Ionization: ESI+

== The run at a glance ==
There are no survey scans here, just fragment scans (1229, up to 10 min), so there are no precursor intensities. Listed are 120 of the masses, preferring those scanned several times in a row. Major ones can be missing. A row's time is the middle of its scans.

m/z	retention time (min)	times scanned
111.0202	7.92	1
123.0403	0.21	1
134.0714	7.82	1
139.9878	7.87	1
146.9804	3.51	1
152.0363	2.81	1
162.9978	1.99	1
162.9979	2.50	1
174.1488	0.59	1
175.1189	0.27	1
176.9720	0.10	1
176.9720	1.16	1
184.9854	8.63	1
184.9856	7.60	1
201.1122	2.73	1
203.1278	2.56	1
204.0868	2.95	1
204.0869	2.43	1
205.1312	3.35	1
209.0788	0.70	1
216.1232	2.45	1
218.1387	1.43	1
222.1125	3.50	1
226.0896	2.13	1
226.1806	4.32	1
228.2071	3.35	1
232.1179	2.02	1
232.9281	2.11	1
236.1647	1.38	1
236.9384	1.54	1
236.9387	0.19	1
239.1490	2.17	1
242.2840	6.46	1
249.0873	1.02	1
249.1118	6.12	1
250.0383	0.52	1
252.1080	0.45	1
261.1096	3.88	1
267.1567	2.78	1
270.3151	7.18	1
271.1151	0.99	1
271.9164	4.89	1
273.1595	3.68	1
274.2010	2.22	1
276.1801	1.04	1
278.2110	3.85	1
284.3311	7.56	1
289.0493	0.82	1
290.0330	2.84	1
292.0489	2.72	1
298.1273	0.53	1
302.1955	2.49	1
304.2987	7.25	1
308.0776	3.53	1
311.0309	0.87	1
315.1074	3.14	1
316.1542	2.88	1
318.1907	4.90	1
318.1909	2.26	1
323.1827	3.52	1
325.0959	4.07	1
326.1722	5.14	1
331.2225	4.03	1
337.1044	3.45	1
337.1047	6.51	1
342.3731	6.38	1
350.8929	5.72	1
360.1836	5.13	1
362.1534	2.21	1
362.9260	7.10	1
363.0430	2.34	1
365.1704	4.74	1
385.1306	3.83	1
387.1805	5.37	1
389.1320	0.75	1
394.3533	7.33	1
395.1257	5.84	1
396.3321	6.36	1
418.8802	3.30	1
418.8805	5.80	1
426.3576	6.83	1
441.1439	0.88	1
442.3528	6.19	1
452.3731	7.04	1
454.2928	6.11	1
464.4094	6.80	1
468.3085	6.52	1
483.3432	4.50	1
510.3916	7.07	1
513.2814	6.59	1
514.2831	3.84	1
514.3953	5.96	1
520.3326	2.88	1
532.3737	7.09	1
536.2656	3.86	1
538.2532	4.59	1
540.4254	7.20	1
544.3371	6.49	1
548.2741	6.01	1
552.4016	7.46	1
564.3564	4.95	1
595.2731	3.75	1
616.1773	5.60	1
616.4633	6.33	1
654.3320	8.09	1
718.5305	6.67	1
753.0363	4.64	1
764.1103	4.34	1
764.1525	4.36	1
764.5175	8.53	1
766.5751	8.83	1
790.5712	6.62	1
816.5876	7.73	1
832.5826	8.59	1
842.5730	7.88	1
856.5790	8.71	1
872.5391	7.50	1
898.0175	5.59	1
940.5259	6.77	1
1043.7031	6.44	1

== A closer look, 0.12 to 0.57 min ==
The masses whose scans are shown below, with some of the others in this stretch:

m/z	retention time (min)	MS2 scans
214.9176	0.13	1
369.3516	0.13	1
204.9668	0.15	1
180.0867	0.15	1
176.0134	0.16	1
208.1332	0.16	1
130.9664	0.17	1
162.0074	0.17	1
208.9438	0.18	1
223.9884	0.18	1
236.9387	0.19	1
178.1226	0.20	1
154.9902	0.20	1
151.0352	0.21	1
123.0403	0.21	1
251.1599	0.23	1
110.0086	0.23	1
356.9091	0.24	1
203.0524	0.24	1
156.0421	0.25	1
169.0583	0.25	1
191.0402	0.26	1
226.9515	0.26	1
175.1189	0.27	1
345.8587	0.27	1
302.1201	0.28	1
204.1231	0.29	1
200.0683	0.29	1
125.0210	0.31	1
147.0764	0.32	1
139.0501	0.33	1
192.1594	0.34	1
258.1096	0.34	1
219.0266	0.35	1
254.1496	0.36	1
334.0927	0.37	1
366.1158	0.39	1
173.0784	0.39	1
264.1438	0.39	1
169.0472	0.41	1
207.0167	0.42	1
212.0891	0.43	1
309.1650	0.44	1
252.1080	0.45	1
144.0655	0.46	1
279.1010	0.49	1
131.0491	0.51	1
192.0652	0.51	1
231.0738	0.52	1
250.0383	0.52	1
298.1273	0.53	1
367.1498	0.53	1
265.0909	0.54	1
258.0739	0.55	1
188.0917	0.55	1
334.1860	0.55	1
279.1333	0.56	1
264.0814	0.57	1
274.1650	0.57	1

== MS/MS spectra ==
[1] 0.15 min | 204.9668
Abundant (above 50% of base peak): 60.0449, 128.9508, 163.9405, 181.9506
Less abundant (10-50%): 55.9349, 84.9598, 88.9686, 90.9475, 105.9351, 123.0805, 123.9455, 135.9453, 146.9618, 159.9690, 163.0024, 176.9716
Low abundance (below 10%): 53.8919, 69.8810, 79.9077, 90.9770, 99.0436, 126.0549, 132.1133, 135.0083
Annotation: Reads as inorganic or metal-containing ion. Confidence 0.80.

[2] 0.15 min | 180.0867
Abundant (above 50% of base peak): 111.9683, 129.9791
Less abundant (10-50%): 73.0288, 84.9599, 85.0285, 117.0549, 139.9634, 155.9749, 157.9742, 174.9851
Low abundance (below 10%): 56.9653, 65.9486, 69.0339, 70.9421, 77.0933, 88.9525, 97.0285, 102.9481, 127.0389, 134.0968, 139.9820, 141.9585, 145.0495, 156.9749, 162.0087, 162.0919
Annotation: Tentative composition C6H14NO5+. Much of the strong signal is not assigned to this ion.

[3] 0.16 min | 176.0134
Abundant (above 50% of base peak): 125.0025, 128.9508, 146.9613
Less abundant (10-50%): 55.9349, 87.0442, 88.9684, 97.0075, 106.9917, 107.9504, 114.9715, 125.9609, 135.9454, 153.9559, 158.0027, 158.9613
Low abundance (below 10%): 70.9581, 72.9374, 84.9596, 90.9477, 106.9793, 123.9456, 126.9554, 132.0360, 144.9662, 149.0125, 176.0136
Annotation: Reads as inorganic or metal-containing ion. Confidence 0.80.

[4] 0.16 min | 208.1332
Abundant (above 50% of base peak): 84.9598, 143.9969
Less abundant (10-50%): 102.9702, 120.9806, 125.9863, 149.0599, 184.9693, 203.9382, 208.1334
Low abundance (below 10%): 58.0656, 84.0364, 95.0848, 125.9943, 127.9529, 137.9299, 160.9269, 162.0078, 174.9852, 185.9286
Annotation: Tentative composition C12H18NO2+. Much of the strong signal is not assigned to this ion.

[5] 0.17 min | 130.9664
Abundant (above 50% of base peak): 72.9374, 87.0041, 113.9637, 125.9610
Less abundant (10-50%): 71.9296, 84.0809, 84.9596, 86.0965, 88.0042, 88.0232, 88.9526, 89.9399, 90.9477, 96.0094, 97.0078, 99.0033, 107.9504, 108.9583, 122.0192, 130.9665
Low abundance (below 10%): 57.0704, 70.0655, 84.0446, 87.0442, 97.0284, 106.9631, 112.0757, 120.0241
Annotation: Likely iron adduct ion: FeC2H5NO2+. Confidence 0.97.

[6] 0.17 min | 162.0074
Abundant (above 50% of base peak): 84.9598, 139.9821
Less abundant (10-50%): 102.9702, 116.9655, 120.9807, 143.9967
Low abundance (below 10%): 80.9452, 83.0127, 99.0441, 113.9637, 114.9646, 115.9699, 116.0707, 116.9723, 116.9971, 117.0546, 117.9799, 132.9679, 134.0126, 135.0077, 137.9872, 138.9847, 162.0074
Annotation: Reads as inorganic or metal-containing ion. Confidence 0.80.

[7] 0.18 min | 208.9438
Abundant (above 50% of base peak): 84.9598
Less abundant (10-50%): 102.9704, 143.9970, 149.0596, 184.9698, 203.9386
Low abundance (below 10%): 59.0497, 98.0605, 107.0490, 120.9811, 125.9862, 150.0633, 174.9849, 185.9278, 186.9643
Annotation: Reads as inorganic or metal-containing ion. Confidence 0.80.

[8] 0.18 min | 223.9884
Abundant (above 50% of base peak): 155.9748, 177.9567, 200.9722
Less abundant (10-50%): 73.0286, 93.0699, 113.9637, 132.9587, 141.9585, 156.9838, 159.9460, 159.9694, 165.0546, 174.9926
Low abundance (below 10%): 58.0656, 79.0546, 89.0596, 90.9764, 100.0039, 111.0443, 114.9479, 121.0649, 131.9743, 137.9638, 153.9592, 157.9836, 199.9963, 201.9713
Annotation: Reads as inorganic or metal-containing ion. Confidence 0.80.

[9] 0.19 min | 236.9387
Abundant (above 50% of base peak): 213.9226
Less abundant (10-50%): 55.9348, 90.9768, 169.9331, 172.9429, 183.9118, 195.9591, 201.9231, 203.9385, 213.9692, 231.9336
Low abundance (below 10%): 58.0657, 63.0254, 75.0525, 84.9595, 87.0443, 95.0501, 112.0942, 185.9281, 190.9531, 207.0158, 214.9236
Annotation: Reads as inorganic or metal-containing ion. Confidence 0.80.

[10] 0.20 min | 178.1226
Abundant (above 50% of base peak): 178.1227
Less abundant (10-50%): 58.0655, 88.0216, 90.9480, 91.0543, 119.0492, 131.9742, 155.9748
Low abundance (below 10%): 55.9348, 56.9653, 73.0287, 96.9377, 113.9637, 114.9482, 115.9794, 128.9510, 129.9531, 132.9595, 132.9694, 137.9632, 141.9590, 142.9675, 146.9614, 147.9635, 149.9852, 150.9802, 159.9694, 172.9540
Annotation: Ion formula C11H16NO+; adduct and structure open.

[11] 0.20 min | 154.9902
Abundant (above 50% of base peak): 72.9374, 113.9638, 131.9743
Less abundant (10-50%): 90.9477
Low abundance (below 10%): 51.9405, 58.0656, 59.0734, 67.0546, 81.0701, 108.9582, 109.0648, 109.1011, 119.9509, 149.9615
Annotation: Reads as inorganic or metal-containing ion. Confidence 0.80.

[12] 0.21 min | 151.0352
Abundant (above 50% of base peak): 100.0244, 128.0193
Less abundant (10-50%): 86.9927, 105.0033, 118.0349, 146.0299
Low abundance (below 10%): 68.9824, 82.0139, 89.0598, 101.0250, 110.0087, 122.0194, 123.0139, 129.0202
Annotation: Likely magnesium adduct ion: MgC5H7N2O2+. Confidence 0.79.

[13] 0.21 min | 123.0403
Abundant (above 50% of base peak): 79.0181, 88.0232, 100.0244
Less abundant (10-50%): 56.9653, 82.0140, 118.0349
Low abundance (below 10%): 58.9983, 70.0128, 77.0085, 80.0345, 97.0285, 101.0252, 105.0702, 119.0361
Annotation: Likely magnesium adduct ion: MgC4H7N2O+. A better scan would help confirm this. Confidence 0.90.

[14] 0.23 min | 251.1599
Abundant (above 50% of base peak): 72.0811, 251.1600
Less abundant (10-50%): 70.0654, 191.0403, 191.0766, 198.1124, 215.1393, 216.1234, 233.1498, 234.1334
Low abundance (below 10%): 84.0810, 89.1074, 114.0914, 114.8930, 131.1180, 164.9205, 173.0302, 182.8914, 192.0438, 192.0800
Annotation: C10H23N2O5+; most likely C10H22N2O5 as [M+H]+. No structure assigned. Confidence 0.97. Class: Organooxygen compounds.
Fragment ions: m/z 251.1600 C10H23N2O5+ precursor; m/z 234.1334 C10H20NO5+ loss of NH3; m/z 233.1498 C10H21N2O4+ loss of H2O; m/z 216.1234 C10H18NO4+ loss of H2O + NH3; m/z 215.1393 C10H19N2O3+ loss of 2 H2O; m/z 198.1124 C10H16NO3+ loss of 2 H2O + NH3; m/z 131.1180 C6H15N2O+; m/z 114.0914 C6H12NO+; m/z 89.1074 C4H13N2+; m/z 84.0810 C5H10N+; m/z 72.0811 C4H10N+; m/z 70.0654 C4H8N+

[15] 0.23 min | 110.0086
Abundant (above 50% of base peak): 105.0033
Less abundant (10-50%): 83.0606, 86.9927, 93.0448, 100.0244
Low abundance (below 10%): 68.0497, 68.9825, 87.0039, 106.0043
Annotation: Likely magnesium adduct ion: MgC3H4NO2+. Confidence 0.80.

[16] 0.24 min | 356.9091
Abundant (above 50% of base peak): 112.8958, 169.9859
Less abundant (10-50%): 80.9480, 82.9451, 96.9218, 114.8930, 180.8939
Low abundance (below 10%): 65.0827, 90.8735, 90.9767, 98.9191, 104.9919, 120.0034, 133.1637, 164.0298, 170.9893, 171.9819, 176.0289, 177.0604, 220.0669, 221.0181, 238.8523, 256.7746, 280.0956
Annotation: Reads as inorganic or metal-containing ion. Confidence 0.80.

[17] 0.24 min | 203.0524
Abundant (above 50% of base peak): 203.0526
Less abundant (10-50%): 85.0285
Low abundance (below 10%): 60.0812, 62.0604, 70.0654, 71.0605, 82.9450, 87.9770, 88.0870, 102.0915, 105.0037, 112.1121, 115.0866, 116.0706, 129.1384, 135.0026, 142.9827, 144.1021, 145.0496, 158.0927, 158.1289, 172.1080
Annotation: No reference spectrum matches. No formula scored well. Fragments with one fitting formula: 71.0605 C3H7N2+.

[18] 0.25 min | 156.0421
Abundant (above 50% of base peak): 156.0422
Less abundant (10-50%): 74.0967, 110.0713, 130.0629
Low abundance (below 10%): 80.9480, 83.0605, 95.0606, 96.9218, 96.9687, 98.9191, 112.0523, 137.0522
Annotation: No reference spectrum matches. No formula scored well.

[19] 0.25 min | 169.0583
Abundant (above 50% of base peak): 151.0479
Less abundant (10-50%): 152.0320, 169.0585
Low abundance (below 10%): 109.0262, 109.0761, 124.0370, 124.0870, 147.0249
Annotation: Glutamine, NC(=O)CCC(N)C(=O)O; C5H10N2O3, [M+Na]+. No standard was run. Confidence 0.93.
Candidates for C5H10N2O3 [M+Na]+, with the chance of each: Glutamine, NC(=O)CCC(N)C(=O)O, p=0.93; none of these, p=0.07
Fragment ions: m/z 169.0585 C5H10N2NaO3+ precursor; m/z 152.0320 C5H7NNaO3+ loss of NH3; m/z 151.0479 C5H8N2NaO2+ loss of H2O; m/z 124.0370 C4H7NNaO2+ loss of CH3NO

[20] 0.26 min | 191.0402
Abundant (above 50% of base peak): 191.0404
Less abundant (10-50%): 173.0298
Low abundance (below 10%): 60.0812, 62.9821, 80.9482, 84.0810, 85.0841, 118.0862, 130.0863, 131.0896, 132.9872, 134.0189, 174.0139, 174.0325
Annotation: Elutes with scan 19, and the two masses fit one molecule, C5H10N2O3, as [M+Na]+ there and [M+2Na-H]+ here. Going by this scan only: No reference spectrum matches. No formula scored well. Neutral losses: H2O to 173.0298.

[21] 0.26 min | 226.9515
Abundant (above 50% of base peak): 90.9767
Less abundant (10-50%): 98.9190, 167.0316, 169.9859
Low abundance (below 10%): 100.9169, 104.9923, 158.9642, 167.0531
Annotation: Reads as salt cluster ion. Confidence 0.97.

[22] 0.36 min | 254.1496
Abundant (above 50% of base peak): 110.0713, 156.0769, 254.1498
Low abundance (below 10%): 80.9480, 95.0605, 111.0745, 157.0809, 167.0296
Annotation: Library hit: CCCCCC(=O)NC(Cc1c[nH]cn1)C(=O)O; C12H19N3O3; [M+H]+.
Fragment ions: m/z 254.1498 C12H20N3O3+ precursor; m/z 156.0769 C6H10N3O2+ (piece *NC(Cc1c[nH]cn1)C(=O)O); m/z 110.0713 C5H8N3+ histidine immonium; m/z 95.0605 C5H7N2+

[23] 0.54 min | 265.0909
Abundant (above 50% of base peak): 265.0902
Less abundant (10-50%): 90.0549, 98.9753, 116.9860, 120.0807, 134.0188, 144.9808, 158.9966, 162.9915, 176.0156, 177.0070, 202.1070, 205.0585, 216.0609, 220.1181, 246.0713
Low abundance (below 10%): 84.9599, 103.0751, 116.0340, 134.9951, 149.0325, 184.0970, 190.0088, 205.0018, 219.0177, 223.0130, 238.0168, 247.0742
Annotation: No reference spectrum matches. No formula scored well. Fragments with one fitting formula: 116.0340 C4H6NO3+, 90.0549 C3H8NO2+.

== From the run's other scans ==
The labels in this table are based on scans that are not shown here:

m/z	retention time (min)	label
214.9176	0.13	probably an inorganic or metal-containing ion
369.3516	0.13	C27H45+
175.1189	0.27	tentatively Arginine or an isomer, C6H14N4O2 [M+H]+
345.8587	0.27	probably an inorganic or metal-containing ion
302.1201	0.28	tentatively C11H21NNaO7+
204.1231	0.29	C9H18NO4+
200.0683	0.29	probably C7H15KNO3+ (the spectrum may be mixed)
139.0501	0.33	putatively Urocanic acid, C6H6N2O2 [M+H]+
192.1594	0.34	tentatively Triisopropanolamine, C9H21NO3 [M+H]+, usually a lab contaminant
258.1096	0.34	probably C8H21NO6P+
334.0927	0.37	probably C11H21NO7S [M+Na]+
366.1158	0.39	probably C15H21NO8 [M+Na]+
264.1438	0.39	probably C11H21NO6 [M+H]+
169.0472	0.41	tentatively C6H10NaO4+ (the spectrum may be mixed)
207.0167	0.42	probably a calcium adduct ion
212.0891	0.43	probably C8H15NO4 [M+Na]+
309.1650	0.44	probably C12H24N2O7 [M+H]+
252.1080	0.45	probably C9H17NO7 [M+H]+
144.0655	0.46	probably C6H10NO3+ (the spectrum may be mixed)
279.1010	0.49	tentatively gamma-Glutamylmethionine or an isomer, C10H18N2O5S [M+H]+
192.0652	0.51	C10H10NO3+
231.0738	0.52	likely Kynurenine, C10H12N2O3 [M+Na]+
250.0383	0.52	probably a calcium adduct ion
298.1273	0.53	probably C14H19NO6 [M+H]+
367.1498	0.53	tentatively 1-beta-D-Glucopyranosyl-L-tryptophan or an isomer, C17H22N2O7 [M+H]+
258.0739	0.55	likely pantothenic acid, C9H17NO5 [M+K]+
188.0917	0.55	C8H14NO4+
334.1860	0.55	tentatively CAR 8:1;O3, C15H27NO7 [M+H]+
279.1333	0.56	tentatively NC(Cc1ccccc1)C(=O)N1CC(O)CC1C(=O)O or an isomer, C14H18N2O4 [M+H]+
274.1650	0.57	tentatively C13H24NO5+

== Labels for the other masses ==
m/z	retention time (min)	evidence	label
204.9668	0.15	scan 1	probably an inorganic or metal-containing ion
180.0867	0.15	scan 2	tentatively C6H14NO5+ (the spectrum may be mixed)
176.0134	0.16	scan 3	probably an inorganic or metal-containing ion
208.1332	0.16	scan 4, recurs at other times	tentatively C12H18NO2+ (the spectrum may be mixed) (perhaps background, or a peak's tail)
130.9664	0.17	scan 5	probably an iron adduct ion
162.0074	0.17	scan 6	probably an inorganic or metal-containing ion
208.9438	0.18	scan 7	probably an inorganic or metal-containing ion
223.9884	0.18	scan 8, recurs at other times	probably an inorganic or metal-containing ion (perhaps background, or a peak's tail)
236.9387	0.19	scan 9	probably an inorganic or metal-containing ion
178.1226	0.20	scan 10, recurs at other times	probably C11H16NO+ (perhaps background, or a peak's tail)
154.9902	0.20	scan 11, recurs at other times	probably an inorganic or metal-containing ion (perhaps background, or a peak's tail)
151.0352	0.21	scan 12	probably a magnesium adduct ion
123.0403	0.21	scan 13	probably a magnesium adduct ion
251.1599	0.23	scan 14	probably C10H22N2O5 [M+H]+
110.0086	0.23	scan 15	probably a magnesium adduct ion
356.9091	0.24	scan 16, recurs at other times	probably an inorganic or metal-containing ion (perhaps background, or a peak's tail)
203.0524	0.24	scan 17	unassigned
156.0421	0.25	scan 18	unassigned
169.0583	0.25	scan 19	Glutamine, C5H10N2O3 [M+Na]+
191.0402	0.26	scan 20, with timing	probably [M+2Na-H]+ of the molecule that gives 169.0583 (Glutamine)
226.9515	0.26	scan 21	probably a salt cluster ion
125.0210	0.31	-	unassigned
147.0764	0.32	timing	probably [M+H]+ of the molecule that gives 169.0583 (Glutamine)
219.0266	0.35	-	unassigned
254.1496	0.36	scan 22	putatively CCCCCC(=O)NC(Cc1c[nH]cn1)C(=O)O, C12H19N3O3 [M+H]+
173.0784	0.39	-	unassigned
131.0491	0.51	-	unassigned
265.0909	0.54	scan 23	unassigned
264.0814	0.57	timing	probably [M+2Na-H]+ of the molecule that gives 258.0739 (likely pantothenic acid)

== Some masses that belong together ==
- At 0.25 min, 3 masses probably come from one molecule, Glutamine (C5H10N2O3): 169.0583 [M+Na]+, 147.0764 [M+H]+ and 191.0402 [M+2Na-H]+.
- At 0.55 min, 2 masses probably come from one molecule, likely pantothenic acid (C9H17NO5): 258.0739 [M+K]+ and 264.0814 [M+2Na-H]+.